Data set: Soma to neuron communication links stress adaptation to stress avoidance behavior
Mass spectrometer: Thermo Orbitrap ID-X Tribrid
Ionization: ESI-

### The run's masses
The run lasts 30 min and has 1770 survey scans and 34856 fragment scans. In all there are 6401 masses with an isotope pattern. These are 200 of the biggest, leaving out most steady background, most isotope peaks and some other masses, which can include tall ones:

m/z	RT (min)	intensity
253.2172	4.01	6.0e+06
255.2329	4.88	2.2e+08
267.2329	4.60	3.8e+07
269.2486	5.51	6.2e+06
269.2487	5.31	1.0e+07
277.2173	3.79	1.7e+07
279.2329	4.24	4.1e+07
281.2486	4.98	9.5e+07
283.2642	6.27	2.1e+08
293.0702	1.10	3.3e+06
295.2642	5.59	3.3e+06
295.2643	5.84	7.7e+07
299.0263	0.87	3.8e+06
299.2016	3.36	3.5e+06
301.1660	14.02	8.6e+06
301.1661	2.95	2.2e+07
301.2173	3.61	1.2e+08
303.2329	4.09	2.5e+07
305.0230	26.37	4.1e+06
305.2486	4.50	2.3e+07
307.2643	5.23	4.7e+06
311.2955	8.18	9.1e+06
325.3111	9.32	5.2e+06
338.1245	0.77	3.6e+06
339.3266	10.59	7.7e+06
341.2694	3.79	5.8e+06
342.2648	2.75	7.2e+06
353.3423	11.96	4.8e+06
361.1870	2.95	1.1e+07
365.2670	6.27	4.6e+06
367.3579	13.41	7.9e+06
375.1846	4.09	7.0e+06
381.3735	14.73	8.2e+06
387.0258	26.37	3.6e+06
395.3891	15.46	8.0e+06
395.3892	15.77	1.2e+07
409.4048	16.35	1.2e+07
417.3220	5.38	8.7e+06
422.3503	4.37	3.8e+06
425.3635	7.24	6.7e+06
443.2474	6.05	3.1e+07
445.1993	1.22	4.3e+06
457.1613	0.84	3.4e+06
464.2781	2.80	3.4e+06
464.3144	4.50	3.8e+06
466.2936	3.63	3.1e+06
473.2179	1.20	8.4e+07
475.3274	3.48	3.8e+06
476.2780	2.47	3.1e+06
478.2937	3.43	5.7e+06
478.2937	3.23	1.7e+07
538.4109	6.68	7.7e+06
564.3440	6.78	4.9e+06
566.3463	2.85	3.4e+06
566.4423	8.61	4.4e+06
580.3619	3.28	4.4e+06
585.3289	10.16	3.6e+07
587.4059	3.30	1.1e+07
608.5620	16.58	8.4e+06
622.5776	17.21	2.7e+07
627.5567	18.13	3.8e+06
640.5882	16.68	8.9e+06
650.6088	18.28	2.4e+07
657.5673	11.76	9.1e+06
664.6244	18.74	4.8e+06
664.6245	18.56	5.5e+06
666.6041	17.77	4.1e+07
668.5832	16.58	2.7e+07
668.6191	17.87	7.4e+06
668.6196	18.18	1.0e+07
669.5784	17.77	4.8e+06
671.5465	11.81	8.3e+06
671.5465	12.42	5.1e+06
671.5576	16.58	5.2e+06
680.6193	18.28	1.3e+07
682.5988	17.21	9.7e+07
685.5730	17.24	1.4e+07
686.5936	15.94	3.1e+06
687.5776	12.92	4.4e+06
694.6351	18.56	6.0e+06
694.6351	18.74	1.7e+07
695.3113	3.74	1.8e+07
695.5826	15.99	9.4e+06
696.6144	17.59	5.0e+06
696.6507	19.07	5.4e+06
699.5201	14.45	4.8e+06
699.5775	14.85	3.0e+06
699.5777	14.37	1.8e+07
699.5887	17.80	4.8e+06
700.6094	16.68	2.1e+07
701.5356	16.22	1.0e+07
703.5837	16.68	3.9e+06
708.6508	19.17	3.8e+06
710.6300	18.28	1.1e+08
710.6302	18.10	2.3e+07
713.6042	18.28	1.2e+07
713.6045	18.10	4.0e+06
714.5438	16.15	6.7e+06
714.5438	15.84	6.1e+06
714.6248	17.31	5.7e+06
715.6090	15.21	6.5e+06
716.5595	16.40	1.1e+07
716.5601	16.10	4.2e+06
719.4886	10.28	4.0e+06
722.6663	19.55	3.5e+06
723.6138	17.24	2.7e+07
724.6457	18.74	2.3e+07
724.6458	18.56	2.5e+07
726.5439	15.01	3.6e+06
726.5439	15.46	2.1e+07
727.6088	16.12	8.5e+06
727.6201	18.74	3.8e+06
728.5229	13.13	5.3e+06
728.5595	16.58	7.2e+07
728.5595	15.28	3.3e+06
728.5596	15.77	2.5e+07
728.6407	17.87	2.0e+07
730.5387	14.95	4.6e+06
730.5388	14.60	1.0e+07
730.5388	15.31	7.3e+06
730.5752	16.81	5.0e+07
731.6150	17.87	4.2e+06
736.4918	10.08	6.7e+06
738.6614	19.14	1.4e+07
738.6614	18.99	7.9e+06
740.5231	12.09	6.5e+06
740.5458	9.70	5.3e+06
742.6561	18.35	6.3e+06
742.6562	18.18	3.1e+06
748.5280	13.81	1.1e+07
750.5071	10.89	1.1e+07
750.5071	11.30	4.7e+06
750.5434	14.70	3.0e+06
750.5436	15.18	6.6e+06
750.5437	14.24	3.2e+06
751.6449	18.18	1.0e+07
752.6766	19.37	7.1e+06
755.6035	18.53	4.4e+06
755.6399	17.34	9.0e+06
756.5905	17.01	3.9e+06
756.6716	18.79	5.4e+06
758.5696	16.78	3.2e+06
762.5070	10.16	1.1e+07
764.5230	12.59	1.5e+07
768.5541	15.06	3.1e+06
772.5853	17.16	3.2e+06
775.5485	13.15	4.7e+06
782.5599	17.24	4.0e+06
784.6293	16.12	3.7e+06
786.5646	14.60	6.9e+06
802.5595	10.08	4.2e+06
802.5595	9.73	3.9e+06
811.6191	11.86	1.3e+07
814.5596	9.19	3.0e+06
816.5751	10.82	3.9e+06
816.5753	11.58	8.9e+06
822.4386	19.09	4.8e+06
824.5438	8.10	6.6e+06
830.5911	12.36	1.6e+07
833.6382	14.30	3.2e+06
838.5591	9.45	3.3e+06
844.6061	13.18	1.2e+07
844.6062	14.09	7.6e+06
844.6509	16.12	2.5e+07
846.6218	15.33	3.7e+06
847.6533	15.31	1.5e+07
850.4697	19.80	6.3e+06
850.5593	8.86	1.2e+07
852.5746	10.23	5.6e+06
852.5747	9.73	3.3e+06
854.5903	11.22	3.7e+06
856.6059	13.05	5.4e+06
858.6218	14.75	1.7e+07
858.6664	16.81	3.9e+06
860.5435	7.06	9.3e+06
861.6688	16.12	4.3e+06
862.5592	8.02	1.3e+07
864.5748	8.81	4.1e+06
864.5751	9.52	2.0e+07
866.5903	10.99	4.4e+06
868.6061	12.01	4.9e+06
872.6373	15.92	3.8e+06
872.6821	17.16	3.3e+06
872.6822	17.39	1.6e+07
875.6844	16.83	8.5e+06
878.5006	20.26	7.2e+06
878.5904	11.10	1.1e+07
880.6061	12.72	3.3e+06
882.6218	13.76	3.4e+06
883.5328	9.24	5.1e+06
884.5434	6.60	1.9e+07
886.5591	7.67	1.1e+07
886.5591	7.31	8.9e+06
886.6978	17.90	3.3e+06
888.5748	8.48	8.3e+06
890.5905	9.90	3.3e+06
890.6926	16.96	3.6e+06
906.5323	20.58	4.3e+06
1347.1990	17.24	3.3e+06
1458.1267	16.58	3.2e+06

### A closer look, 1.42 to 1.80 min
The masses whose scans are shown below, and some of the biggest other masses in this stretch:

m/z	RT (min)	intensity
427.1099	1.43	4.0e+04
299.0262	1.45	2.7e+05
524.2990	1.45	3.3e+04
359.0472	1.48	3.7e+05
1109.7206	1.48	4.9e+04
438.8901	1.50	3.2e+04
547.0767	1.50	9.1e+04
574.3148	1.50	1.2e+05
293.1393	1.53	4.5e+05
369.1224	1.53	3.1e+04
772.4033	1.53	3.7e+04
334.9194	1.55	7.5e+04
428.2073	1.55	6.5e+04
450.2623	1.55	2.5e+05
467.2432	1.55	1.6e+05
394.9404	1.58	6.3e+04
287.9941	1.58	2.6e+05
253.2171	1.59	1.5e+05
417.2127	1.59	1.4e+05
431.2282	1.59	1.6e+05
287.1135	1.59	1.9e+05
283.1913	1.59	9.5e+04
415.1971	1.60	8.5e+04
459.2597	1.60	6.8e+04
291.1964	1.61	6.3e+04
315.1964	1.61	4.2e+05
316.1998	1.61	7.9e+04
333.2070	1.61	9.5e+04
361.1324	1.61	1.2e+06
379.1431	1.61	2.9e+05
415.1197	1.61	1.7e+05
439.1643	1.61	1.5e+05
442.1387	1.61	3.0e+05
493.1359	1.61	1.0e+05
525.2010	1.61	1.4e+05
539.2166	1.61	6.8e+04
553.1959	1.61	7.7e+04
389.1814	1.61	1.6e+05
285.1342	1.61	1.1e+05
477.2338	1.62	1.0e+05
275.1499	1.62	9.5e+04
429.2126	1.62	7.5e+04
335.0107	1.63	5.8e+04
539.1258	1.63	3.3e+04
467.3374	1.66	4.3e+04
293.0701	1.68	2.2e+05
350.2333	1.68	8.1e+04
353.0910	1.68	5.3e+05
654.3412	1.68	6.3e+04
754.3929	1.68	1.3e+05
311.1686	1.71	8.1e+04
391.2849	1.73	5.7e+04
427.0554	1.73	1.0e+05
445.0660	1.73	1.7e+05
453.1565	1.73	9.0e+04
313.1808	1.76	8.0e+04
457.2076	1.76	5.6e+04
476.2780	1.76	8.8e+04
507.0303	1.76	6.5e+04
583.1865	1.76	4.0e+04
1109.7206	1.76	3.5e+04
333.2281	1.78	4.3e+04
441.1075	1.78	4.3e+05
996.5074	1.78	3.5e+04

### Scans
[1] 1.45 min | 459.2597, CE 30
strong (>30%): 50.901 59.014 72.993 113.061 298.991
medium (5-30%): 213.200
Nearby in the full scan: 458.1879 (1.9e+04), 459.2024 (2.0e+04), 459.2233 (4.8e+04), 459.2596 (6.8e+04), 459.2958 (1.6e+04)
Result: Ion formula probably C23H39O9-. A better scan would help confirm this. Estimated probability 0.83. The spectrum may be mixed.
Fragment ions: 113.061: C6H9O2-; 72.993: C2HO3-; 59.014: C2H3O2-

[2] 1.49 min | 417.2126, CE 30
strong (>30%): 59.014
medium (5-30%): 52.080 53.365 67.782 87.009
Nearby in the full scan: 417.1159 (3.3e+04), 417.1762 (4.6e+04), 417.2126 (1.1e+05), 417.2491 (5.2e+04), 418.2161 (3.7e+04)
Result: Ion formula probably C20H33O9-. Estimated probability 0.76. The spectrum may be mixed.
Fragment ions: 87.009: C3H3O3-; 59.014: C2H3O2-

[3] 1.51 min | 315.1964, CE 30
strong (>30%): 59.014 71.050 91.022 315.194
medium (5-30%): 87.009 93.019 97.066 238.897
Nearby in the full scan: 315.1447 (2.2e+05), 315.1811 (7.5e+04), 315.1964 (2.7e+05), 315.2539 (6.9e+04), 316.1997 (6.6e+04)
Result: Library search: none. Formula: undetermined. The spectrum may be mixed.

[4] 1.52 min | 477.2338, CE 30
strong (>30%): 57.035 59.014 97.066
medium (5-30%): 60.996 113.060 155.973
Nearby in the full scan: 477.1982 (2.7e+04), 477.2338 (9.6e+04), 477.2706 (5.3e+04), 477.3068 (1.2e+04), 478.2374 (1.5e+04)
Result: Ion formula probably C22H37O11-. Estimated probability 0.68.
Fragment ions: 113.060: C6H9O2-; 97.066: C6H9O-; 59.014: C2H3O2-; 57.035: C3H5O-

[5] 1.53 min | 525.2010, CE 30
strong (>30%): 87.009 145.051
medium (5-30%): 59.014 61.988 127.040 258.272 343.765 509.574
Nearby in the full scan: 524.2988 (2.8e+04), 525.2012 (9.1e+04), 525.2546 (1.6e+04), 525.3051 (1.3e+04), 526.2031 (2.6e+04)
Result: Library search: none. Formula: undetermined.

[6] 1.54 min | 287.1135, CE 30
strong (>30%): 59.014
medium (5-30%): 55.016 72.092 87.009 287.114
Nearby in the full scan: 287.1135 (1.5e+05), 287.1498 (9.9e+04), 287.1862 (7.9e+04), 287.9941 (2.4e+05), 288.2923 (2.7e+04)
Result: C13H19O7-; most likely C13H20O7 as [M-H]-. No structure assigned. Estimated probability 0.73. The spectrum may be mixed.
Fragment ions: 287.114: C13H19O7- (precursor); 87.009: C3H3O3-; 59.014: C2H3O2-

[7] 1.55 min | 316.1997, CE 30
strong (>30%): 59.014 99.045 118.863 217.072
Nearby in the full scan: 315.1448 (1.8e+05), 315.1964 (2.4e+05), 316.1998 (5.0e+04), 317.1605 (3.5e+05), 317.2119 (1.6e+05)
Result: Composition C20H27O3-; not identified further. What was isolated is the M+1 isotope of that ion. Estimated probability 0.91. The spectrum may be mixed.

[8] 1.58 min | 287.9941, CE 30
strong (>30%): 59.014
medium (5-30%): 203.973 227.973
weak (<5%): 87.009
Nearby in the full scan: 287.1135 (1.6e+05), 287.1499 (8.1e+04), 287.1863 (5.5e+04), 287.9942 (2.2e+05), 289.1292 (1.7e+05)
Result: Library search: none. Candidate ion formulas, none certain: C6H11NO8PS- 0.56. If right, neutral C6H12NO8PS, [M-H]-. If C6H11NO8PS-: fragment formulas: 227.973 C4H7NO6PS-, 203.973 C2H7NO6PS-, 87.009 C3H3O3-, 59.014 C2H3O2-. Neutral losses: C2H4O2 to 227.973.

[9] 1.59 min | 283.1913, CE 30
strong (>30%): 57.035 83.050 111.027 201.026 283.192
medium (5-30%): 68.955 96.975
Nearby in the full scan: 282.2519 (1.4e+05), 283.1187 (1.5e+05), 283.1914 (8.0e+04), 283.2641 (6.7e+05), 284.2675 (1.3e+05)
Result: Composition C16H27O4-; not identified further. A better scan would help confirm this. The spectrum may be mixed.

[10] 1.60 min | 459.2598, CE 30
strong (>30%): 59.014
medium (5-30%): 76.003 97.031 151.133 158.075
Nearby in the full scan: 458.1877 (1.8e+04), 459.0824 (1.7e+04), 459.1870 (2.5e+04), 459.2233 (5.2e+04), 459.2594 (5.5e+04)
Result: Ion formula probably C23H39O9-. A better scan would help confirm this. Estimated probability 0.83. The spectrum may be mixed.
Fragment ions: 59.014: C2H3O2-

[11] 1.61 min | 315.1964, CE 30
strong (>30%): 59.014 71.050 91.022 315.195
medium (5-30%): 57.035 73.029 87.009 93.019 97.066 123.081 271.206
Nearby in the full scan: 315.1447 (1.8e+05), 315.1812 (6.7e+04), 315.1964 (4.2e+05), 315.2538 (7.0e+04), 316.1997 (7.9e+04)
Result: Ion formula probably C20H27O3-. Estimated probability 0.62. The spectrum may be mixed.
Ranked candidates for C20H28O3 [M-H]-: 0.06 Euniolide, C=C1C(=O)OC2CC(C)=CCCC(C)=CCCC3(C)OC3CC12; 0.04 CC1=CCCC2(C)OC2CCC(C)=CC2OC(=O)C(C)=C2CC1; 0.90 not listed
Fragment ions: 315.195: C20H27O3- (precursor); 271.206: C19H27O- (CO2 lost); 123.081: C8H11O-; 97.066: C6H9O-; 87.009: C3H3O3-; 73.029: C3H5O2-; 71.050: C4H7O-; 59.014: C2H3O2-; 57.035: C3H5O-

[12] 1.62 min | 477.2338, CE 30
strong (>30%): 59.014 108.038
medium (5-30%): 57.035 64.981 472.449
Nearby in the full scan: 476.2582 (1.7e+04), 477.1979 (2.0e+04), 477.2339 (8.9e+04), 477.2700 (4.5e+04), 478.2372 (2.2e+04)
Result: Ion formula probably C22H37O11-. Estimated probability 0.75.
Fragment ions: 59.014: C2H3O2-; 57.035: C3H5O-

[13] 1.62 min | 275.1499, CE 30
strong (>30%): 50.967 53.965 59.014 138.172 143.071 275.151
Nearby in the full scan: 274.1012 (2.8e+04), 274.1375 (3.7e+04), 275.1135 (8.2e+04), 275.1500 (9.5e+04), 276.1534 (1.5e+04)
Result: Ion formula probably C13H23O6-. Estimated probability 0.85. The spectrum may be mixed.
Fragment ions: 275.151: C13H23O6- (precursor); 143.071: C7H11O3-; 59.014: C2H3O2-

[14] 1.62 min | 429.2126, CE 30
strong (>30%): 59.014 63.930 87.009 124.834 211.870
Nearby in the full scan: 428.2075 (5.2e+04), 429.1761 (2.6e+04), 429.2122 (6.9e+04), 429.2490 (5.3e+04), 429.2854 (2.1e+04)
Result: Ion formula probably C21H33O9-. Estimated probability 0.64. The spectrum may be mixed.
Fragment ions: 87.009: C3H3O3-; 59.014: C2H3O2-

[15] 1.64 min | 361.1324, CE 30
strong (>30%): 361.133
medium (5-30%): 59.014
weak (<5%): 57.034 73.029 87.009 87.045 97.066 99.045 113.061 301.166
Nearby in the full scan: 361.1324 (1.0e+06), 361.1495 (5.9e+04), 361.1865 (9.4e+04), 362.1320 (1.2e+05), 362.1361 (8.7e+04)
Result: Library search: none. Candidate ion formulas, none certain: C16H25O7S- 0.86; C18H22N2O4P- 0.12. If right, neutral C16H26O7S, [M-H]-. If C16H25O7S-: fragment formulas: 301.166 C15H25O6-, 113.061 C6H9O2-, 99.045 C5H7O2-, 97.066 C6H9O-, 87.045 C4H7O2-, 87.009 C3H3O3-, 73.029 C3H5O2-, 59.014 C2H3O2-, 57.034 C3H5O-.

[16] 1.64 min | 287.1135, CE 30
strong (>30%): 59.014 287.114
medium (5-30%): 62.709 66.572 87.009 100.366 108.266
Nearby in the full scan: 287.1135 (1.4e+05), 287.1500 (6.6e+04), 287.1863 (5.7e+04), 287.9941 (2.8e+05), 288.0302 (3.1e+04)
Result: Ion formula probably C13H19O7-. Estimated probability 0.56.
Fragment ions: 287.114: C13H19O7- (precursor); 87.009: C3H3O3-; 59.014: C2H3O2-

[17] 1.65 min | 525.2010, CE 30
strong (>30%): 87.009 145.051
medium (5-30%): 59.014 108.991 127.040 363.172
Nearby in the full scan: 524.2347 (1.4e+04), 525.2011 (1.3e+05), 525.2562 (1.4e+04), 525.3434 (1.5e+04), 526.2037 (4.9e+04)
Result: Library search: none. Formula: undetermined.

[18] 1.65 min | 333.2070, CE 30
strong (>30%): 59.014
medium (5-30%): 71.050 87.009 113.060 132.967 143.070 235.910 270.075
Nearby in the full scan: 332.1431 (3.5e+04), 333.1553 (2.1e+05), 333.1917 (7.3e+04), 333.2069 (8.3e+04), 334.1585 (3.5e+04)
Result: Composition C20H29O4-; not identified further. Estimated probability 0.96.
Fragment ions: 113.060: C6H9O2-; 87.009: C3H3O3-; 71.050: C4H7O-; 59.014: C2H3O2-

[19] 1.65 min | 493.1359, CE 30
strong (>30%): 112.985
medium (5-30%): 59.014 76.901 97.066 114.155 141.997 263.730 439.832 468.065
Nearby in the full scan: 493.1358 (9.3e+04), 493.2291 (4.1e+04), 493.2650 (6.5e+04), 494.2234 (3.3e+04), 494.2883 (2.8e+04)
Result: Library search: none. Formula: undetermined. The spectrum may be mixed.

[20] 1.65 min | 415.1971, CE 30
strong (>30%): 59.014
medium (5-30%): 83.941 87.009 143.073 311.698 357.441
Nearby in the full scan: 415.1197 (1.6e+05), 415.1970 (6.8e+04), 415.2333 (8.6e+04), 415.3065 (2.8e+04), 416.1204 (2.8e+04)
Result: Ion formula probably C20H31O9-. A better scan would help confirm this. Estimated probability 0.82. The spectrum may be mixed.
Fragment ions: 87.009: C3H3O3-; 59.014: C2H3O2-

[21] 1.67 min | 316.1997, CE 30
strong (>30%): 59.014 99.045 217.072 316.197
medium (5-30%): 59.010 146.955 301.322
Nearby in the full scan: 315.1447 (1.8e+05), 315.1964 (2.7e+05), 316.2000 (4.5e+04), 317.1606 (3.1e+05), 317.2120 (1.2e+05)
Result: C20H27O3-; most likely C20H28O3 as [M-H]-. No structure assigned. What was isolated is the M+1 isotope of that ion. Estimated probability 0.76. The spectrum may be mixed.

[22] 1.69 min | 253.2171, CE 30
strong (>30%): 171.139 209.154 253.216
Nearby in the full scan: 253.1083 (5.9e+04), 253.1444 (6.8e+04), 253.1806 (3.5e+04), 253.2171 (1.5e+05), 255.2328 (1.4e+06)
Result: Composition C16H29O2-; not identified further. A better scan would help confirm this. Estimated probability 0.98. The spectrum may be mixed.
Fragment ions: 253.216: C16H29O2- (precursor); 209.154: C13H21O2- (C3H8 lost); 171.139: C10H19O2- (C6H10 lost)

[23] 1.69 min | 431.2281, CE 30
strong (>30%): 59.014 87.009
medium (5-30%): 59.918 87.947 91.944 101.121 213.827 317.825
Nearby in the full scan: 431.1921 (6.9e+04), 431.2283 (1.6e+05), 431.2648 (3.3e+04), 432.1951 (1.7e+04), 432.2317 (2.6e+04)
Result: Composition C21H35O9-; not identified further. A better scan would help confirm this. Much of the strong signal is not assigned to this ion.

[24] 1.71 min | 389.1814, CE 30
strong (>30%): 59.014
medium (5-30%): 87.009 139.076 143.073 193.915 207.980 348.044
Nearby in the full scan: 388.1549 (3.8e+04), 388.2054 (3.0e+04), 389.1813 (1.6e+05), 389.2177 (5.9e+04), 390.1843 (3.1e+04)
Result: Ion formula probably C18H29O9-. Estimated probability 0.78.
Fragment ions: 139.076: C8H11O2-; 87.009: C3H3O3-; 59.014: C2H3O2-

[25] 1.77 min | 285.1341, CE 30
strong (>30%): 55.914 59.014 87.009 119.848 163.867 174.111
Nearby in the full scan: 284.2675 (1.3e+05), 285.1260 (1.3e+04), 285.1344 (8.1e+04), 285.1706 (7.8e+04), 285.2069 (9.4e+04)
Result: Ion formula probably C14H21O6-. Estimated probability 0.80. The spectrum may be mixed.
Fragment ions: 87.009: C3H3O3-; 59.014: C2H3O2-

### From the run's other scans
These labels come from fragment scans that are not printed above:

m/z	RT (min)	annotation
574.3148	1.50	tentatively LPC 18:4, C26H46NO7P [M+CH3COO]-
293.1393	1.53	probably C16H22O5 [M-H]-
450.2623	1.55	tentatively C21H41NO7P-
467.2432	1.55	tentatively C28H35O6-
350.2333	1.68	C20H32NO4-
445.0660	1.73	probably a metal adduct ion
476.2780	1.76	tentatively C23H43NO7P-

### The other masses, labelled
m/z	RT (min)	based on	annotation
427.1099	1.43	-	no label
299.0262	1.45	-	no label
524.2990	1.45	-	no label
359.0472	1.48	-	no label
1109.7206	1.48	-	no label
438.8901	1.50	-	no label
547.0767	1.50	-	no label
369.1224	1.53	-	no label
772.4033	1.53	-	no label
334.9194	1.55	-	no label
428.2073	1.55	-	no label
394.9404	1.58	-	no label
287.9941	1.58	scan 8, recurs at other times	no label (perhaps background, or a peak's tail)
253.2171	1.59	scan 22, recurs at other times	probably C16H29O2- (the spectrum may be mixed) (perhaps background, or a peak's tail)
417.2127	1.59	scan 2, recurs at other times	tentatively C20H33O9- (the spectrum may be mixed) (perhaps background, or a peak's tail)
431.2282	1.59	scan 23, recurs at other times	probably C21H35O9- (the spectrum may be mixed) (perhaps background, or a peak's tail)
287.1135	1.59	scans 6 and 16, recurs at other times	probably C13H20O7 [M-H]- (the spectrum may be mixed) (perhaps background, or a peak's tail)
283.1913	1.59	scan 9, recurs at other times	probably C16H27O4- (the spectrum may be mixed) (perhaps background, or a peak's tail)
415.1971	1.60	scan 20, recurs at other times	tentatively C20H31O9- (the spectrum may be mixed) (perhaps background, or a peak's tail)
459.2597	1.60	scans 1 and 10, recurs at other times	tentatively C23H39O9- (the spectrum may be mixed) (perhaps background, or a peak's tail)
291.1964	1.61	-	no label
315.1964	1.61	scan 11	tentatively C20H27O3- (the spectrum may be mixed)
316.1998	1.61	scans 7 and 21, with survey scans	probably an isotope peak of 315.1964
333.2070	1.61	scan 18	C20H29O4-
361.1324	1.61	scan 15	no label
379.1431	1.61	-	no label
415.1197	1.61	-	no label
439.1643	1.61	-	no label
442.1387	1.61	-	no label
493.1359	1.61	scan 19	no label
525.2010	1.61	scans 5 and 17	no label
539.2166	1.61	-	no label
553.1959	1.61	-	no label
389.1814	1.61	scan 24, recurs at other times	tentatively C18H29O9- (perhaps background, or a peak's tail)
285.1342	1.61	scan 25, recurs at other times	tentatively C14H21O6- (the spectrum may be mixed) (perhaps background, or a peak's tail)
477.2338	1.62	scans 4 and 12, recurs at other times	tentatively C22H37O11- (perhaps background, or a peak's tail)
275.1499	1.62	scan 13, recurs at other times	tentatively C13H23O6- (the spectrum may be mixed) (perhaps background, or a peak's tail)
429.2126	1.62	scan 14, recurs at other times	tentatively C21H33O9- (the spectrum may be mixed) (perhaps background, or a peak's tail)
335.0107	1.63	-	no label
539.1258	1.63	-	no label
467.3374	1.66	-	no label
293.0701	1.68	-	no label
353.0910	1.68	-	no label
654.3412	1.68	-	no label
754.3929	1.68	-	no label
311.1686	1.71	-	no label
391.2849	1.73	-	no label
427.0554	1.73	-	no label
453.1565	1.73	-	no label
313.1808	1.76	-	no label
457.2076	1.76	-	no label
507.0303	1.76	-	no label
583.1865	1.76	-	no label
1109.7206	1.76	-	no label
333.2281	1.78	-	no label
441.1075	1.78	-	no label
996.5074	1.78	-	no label